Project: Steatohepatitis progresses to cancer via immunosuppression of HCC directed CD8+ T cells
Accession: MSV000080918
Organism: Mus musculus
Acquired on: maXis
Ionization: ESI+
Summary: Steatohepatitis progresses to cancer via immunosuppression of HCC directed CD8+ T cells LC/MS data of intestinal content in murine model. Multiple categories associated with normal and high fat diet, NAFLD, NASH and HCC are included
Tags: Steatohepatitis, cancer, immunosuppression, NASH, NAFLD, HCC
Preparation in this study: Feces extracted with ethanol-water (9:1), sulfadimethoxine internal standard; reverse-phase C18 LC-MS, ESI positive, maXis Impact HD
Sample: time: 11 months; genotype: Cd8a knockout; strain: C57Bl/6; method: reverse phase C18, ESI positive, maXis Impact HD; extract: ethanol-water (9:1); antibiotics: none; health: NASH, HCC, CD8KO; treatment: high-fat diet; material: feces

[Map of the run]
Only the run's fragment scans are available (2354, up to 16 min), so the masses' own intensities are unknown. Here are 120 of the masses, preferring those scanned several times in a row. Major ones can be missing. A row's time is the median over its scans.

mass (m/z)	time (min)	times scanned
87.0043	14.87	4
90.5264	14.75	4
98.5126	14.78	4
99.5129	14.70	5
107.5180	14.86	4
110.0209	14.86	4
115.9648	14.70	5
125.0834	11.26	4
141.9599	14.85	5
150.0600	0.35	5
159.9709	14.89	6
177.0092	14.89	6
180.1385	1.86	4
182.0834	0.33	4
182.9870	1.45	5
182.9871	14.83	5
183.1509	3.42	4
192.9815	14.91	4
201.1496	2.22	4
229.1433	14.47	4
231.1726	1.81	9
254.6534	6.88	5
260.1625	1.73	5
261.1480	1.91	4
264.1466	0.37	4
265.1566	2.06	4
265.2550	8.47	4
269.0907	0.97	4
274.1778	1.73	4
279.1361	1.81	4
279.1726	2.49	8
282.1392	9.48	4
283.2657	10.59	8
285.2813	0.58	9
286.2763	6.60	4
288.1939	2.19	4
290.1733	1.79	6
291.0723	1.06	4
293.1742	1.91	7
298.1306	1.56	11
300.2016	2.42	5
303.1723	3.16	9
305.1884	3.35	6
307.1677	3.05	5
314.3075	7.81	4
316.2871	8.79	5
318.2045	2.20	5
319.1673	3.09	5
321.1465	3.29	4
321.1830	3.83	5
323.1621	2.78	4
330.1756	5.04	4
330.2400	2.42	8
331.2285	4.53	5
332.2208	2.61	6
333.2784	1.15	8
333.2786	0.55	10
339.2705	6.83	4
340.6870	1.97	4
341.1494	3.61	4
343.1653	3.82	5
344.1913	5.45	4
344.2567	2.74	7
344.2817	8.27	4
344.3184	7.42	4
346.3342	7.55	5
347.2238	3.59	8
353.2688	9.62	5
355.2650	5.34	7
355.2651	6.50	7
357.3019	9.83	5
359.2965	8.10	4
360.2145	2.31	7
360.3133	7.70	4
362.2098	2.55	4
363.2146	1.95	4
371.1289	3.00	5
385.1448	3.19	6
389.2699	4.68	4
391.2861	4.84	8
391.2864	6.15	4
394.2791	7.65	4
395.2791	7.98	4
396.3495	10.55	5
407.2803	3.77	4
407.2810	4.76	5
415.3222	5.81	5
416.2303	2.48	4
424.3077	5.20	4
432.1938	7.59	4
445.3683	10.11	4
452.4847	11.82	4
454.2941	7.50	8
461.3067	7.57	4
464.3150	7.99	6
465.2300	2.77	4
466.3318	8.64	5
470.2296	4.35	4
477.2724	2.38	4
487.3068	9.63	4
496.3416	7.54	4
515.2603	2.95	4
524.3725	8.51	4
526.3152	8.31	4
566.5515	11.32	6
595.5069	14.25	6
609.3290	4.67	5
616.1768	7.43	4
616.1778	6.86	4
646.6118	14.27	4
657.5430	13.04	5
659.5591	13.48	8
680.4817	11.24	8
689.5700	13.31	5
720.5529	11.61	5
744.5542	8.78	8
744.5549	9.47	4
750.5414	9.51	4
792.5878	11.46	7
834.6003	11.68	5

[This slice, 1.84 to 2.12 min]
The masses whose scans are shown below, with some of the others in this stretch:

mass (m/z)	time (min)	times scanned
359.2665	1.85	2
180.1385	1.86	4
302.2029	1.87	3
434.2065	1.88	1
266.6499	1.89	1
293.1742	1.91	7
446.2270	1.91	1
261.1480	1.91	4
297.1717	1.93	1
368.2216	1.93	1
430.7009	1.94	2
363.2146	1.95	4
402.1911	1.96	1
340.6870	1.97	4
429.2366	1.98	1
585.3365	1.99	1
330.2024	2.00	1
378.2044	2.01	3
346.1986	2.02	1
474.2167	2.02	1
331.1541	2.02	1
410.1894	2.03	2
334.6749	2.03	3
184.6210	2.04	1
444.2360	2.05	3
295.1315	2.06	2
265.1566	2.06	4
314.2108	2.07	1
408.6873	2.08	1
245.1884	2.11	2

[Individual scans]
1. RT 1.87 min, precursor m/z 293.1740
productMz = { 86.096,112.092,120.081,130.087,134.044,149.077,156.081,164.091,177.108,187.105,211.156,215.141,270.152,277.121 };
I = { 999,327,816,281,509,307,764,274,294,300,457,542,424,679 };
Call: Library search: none. No formula scored well. Low-mass fragments fit 156.081 C11H10N+, 86.096 C5H12N+. Often a marker: 86.096 (leucine or isoleucine immonium); isomers are possible.

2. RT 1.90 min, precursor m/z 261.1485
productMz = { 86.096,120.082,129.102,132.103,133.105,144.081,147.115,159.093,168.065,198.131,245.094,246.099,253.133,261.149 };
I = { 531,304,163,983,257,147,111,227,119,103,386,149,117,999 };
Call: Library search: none. No formula scored well. Low-mass fragments fit 132.103 C6H14NO2+, 86.096 C5H12N+. Often a marker: 86.096 (leucine or isoleucine immonium); isomers are possible.

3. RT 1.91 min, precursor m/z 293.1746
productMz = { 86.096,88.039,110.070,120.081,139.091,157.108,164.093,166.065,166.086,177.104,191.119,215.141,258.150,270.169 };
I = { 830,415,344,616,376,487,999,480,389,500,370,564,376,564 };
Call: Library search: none. No formula scored well. Low-mass fragments fit 120.081 C8H10N+, 88.039 C3H6NO2+, 86.096 C5H12N+. Often a marker: 120.081 (phenylalanine immonium); isomers are possible.

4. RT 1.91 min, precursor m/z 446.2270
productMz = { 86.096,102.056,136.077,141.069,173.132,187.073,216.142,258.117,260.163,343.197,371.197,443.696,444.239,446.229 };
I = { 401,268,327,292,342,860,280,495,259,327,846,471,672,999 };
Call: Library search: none. No formula scored well. Precursor loses C2H5NO2 to 371.197. Low-mass fragments fit 102.056 C4H8NO2+, 86.096 C5H12N+. Often a marker: 86.096 (leucine or isoleucine immonium); isomers are possible.

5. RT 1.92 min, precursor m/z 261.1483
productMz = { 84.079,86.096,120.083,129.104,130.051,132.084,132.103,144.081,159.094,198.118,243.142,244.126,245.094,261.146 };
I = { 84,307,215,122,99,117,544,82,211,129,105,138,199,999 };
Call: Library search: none. No formula scored well. Precursor loses C5H8O4 to 129.104. Low-mass fragments fit 132.103 C6H14NO2+, 86.096 C5H12N+, 84.079 C5H10N+. Often a marker: 86.096 (leucine or isoleucine immonium), 84.079 (lysine or pipecolate immonium); isomers are possible.

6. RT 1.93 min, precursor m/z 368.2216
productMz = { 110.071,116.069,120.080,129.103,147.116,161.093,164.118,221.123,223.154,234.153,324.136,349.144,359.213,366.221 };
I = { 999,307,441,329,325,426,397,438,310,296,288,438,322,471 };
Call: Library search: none. No formula scored well. Low-mass fragments fit 116.069 C5H10NO2+.

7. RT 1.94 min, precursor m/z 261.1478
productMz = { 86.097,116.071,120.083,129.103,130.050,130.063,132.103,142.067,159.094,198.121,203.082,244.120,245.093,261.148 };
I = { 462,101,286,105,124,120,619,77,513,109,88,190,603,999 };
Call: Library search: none. No formula scored well. Precursor loses NH3 to 244.120. Low-mass fragments fit 86.097 C5H12N+. Often a marker: 86.097 (leucine or isoleucine immonium); isomers are possible.

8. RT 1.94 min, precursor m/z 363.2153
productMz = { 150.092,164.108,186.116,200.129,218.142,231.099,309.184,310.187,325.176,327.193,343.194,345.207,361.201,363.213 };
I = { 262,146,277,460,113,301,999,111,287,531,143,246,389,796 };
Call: Best ion formula, uncertain: C16H31N2O7+. A better scan would help confirm this.

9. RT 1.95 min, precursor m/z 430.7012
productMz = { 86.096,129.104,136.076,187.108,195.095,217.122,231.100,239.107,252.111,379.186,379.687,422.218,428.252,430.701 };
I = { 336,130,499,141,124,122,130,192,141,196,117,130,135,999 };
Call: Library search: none. No formula scored well. Low-mass fragments fit 86.096 C5H12N+. Often a marker: 86.096 (leucine or isoleucine immonium); isomers are possible.

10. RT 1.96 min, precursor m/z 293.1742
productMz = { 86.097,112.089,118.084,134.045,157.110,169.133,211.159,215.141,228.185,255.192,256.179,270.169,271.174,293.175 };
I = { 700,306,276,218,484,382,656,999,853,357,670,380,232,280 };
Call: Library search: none. No formula scored well. Low-mass fragments fit 118.084 C5H12NO2+, 86.097 C5H12N+. Often a marker: 86.097 (leucine or isoleucine immonium); isomers are possible.

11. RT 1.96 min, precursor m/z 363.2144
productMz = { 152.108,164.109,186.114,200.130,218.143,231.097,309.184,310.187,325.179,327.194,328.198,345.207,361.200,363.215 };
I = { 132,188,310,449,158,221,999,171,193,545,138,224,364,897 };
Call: Best ion formula, uncertain: C16H31N2O7+. A better scan would help confirm this. Confidence 0.63.
Fragment ions:
- m/z 363.215 C16H31N2O7+ precursor
- m/z 327.194 C16H27N2O5+ (loss of 2 H2O)
- m/z 309.184 C16H25N2O4+ (loss of 3 H2O)
- m/z 231.097 C9H15N2O5+
- m/z 200.130 C10H18NO3+
- m/z 186.114 C9H16NO3+
- m/z 164.109 C10H14NO+
- m/z 152.108 C9H14NO+

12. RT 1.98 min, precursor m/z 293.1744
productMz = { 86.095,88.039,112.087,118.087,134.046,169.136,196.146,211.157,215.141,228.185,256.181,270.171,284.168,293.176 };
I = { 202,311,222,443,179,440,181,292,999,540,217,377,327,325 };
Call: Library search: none. No formula scored well. Low-mass fragments fit 118.087 C5H12NO2+, 88.039 C3H6NO2+, 86.095 C5H12N+. Often a marker: 86.095 (leucine or isoleucine immonium); isomers are possible.

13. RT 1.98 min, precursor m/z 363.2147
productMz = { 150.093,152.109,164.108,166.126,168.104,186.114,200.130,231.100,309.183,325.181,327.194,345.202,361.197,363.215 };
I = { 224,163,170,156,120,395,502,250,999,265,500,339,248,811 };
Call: Best ion formula, uncertain: C16H31N2O7+. A better scan would help confirm this. Confidence 0.58.
Fragment ions:
- m/z 363.215 C16H31N2O7+ precursor
- m/z 345.202 C16H29N2O6+ (loss of H2O)
- m/z 327.194 C16H27N2O5+ (loss of 2 H2O)
- m/z 309.183 C16H25N2O4+ (loss of 3 H2O)
- m/z 168.104 C9H14NO2+
- m/z 164.108 C10H14NO+
- m/z 152.109 C9H14NO+
- m/z 150.093 C9H12NO+

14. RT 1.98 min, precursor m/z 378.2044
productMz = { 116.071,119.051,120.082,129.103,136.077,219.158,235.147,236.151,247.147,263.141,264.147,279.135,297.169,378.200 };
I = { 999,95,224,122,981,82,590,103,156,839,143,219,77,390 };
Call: Ion C19H28N3O5+, likely [M+H]+ of C19H27N3O5; structure open. Confidence 0.94. Class: Carboxylic acids and derivatives.
Chance of each structure for C19H27N3O5 [M+H]+:
- Val-Tyr-Pro, CC(C)C(N)C(=O)NC(Cc1ccc(O)cc1)C(=O)N1CCCC1C(=O)O, p=0.13
- Tyr-Val-Pro, CC(C)C(NC(=O)C(N)Cc1ccc(O)cc1)C(=O)N1CCCC1C(=O)O, p=0.04
- not listed, p=0.83
Fragment ions:
- m/z 378.200 C19H28N3O5+ precursor
- m/z 297.169 C16H25O5+ (loss of C3H3N3)
- m/z 279.135 C14H19N2O4+ (loss of C5H9NO)
- m/z 235.147 C18H19+
- m/z 219.158 C11H23O4+
- m/z 136.077 C8H10NO+
- m/z 129.103 C6H13N2O+
- m/z 120.082 C8H10N+
- m/z 119.051 C8H7O+
- m/z 116.071 C5H10NO2+

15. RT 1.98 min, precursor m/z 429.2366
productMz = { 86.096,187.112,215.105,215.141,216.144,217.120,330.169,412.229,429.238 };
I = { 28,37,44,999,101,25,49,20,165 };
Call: Ion C19H33N4O7+, likely [M+H]+ of C19H32N4O7; structure open. Confidence 0.96.
Chance of each structure for C19H32N4O7 [M+H]+:
- CC(C)C(N)C(=O)NC(CC(=O)O)C(=O)N1CCCC1C(=O)NC(C(=O)O)C(C)C (in silico), p=0.14
- CC(C)C(NC(=O)C1CCCN1C(=O)C(NC(=O)C(N)CC(=O)O)C(C)C)C(=O)O (in silico), p=0.05
- not listed, p=0.81
Fragment ions:
- m/z 429.238 C19H33N4O7+ precursor
- m/z 215.105 C14H15O2+

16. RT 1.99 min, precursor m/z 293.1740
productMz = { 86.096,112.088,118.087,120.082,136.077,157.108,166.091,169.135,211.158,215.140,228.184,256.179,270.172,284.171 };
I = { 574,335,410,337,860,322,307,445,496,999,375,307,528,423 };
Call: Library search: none. No formula scored well. Low-mass fragments fit 118.087 C5H12NO2+, 86.096 C5H12N+. Often a marker: 86.096 (leucine or isoleucine immonium); isomers are possible.

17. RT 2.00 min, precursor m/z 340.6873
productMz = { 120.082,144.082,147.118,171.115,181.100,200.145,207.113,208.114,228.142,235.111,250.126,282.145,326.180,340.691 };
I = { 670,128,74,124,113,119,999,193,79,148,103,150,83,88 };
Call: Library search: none. No formula scored well.

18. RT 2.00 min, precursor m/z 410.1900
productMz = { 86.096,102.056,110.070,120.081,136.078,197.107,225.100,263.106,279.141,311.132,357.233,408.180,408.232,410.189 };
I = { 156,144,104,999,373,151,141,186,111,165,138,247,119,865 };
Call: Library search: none. Candidate ion formulas, none certain: C23H28N3O2S+ 0.37. Low-mass fragments fit 102.056 C4H8NO2+, 86.096 C5H12N+. Often a marker: 86.096 (leucine or isoleucine immonium); isomers are possible.

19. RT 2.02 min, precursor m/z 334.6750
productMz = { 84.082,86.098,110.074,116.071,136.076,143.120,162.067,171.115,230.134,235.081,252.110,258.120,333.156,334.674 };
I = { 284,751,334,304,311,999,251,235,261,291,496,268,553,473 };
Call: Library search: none. No formula scored well. Low-mass fragments fit 116.071 C5H10NO2+, 86.098 C5H12N+, 84.082 C5H10N+. Often a marker: 86.098 (leucine or isoleucine immonium), 84.082 (lysine or pipecolate immonium); isomers are possible.

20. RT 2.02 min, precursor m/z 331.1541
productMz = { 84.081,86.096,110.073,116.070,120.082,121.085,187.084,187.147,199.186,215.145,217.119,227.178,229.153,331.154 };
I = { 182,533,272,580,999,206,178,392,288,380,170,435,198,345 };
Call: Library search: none. No formula scored well. Low-mass fragments fit 116.070 C5H10NO2+, 86.096 C5H12N+, 84.081 C5H10N+. Often a marker: 86.096 (leucine or isoleucine immonium), 84.081 (lysine or pipecolate immonium); isomers are possible.

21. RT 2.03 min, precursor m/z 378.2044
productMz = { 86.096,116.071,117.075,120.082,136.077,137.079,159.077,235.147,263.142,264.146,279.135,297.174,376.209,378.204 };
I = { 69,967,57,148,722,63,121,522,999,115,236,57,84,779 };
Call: Tentatively Val-Tyr-Pro, CC(C)C(N)C(=O)NC(Cc1ccc(O)cc1)C(=O)N1CCCC1C(=O)O or a related isomer (C19H27N3O5, [M+H]+). Confidence 0.50. Class: Carboxylic acids and derivatives.
Chance of each structure for C19H27N3O5 [M+H]+:
- Val-Tyr-Pro, CC(C)C(N)C(=O)NC(Cc1ccc(O)cc1)C(=O)N1CCCC1C(=O)O, p=0.14
- Tyr-Val-Pro, CC(C)C(NC(=O)C(N)Cc1ccc(O)cc1)C(=O)N1CCCC1C(=O)O, p=0.04
- not listed, p=0.82
Fragment ions:
- m/z 378.204 C19H28N3O5+ precursor
- m/z 279.135 C14H19N2O4+ (loss of C5H9NO)
- m/z 235.147 C18H19+
- m/z 159.077 C6H11N2O3+
- m/z 136.077 C8H10NO+
- m/z 120.082 C8H10N+
- m/z 116.071 C5H10NO2+
- m/z 86.096 C5H12N+

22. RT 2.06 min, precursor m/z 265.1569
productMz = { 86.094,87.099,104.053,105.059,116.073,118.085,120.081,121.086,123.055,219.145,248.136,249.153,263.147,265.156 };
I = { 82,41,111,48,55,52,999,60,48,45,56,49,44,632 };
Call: Best ion formula, uncertain: C14H21N2O3+. Confidence 0.61. Class: Carboxylic acids and derivatives.
Fragment ions:
- m/z 265.156 C14H21N2O3+ precursor
- m/z 123.055 C6H7N2O+
- m/z 120.081 C8H10N+
- m/z 118.085 C5H12NO2+

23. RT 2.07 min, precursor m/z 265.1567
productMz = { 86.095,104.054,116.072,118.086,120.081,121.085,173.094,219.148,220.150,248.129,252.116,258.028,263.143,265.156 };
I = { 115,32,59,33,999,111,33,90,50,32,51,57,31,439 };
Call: Likely Phenylalanylvaline, CC(C)C(NC(=O)C(N)Cc1ccccc1)C(=O)O or a close isomer (C14H20N2O3, [M+H]+). Confidence 0.83. Class: Carboxylic acids and derivatives.
Fragment ions:
- m/z 265.156 C14H21N2O3+ precursor
- m/z 219.148 C13H19N2O+ (loss of CH2O2)
- m/z 120.081 C8H10N+
- m/z 116.072 C5H10NO2+
- m/z 86.095 C5H12N+

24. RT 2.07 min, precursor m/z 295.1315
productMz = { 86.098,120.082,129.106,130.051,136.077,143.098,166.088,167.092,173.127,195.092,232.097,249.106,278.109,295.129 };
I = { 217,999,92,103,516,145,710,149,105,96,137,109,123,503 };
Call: Ion C14H19N2O5+, likely [M+H]+ of C14H18N2O5; structure open. Confidence 0.86. Class: Carboxylic acids and derivatives.
Chance of each structure for C14H18N2O5 [M+H]+:
- Glutamylphenylalanine, NC(CCC(=O)NC(Cc1ccccc1)C(=O)O)C(=O)O, p=0.35
- not listed, p=0.65
Fragment ions:
- m/z 295.129 C14H19N2O5+ precursor
- m/z 232.097 C13H14NO3+ (loss of CH5NO2)
- m/z 195.092 C13H11N2+
- m/z 166.088 C9H12NO2+
- m/z 136.077 C8H10NO+
- m/z 130.051 C5H8NO3+
- m/z 120.082 C8H10N+
- m/z 86.098 C5H12N+

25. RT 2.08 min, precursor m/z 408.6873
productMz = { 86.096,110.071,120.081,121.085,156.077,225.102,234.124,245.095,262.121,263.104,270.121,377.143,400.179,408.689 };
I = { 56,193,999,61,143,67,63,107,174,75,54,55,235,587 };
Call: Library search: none. No formula scored well. Low-mass fragments fit 120.081 C8H10N+, 86.096 C5H12N+. Often a marker: 120.081 (phenylalanine immonium); isomers are possible.

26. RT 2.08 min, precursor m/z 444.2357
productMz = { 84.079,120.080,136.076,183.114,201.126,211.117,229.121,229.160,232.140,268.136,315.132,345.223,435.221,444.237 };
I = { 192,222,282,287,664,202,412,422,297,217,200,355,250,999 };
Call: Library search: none. No formula scored well. Low-mass fragments fit 84.079 C5H10N+. Often a marker: 84.079 (lysine or pipecolate immonium); isomers are possible.

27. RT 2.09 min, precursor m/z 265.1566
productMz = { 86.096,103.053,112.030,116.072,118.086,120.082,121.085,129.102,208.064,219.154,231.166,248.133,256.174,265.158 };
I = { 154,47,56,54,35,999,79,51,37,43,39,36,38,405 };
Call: Likely Phenylalanylvaline, CC(C)C(NC(=O)C(N)Cc1ccccc1)C(=O)O or a close isomer (C14H20N2O3, [M+H]+). Confidence 0.83.
Fragment ions:
- m/z 129.102 C6H13N2O+
- m/z 120.082 C8H10N+
- m/z 116.072 C5H10NO2+
- m/z 103.053 C8H7+
- m/z 86.096 C5H12N+

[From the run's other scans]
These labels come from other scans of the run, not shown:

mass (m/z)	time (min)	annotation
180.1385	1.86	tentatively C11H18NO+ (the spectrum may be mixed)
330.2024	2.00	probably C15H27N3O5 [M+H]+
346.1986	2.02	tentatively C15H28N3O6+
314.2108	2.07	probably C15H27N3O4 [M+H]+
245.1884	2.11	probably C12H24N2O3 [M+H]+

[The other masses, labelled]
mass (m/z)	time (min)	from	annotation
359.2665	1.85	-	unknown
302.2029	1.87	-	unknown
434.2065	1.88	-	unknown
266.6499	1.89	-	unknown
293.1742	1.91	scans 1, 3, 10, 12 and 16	unknown
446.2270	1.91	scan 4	unknown
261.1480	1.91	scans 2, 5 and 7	unknown
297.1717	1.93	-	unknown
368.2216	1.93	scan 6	unknown
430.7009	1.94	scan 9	unknown
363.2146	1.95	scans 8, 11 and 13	tentatively C16H31N2O7+
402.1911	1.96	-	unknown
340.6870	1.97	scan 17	unknown
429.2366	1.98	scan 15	probably C19H32N4O7 [M+H]+
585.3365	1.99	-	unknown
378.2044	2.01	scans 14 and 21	tentatively Val-Tyr-Pro or an isomer, C19H27N3O5 [M+H]+
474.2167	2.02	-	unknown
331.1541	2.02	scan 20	unknown
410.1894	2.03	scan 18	unknown
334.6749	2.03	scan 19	unknown
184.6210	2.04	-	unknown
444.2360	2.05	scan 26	unknown
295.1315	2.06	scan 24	probably C14H18N2O5 [M+H]+
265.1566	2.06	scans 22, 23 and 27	likely Phenylalanylvaline or an isomer, C14H20N2O3 [M+H]+
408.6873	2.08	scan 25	unknown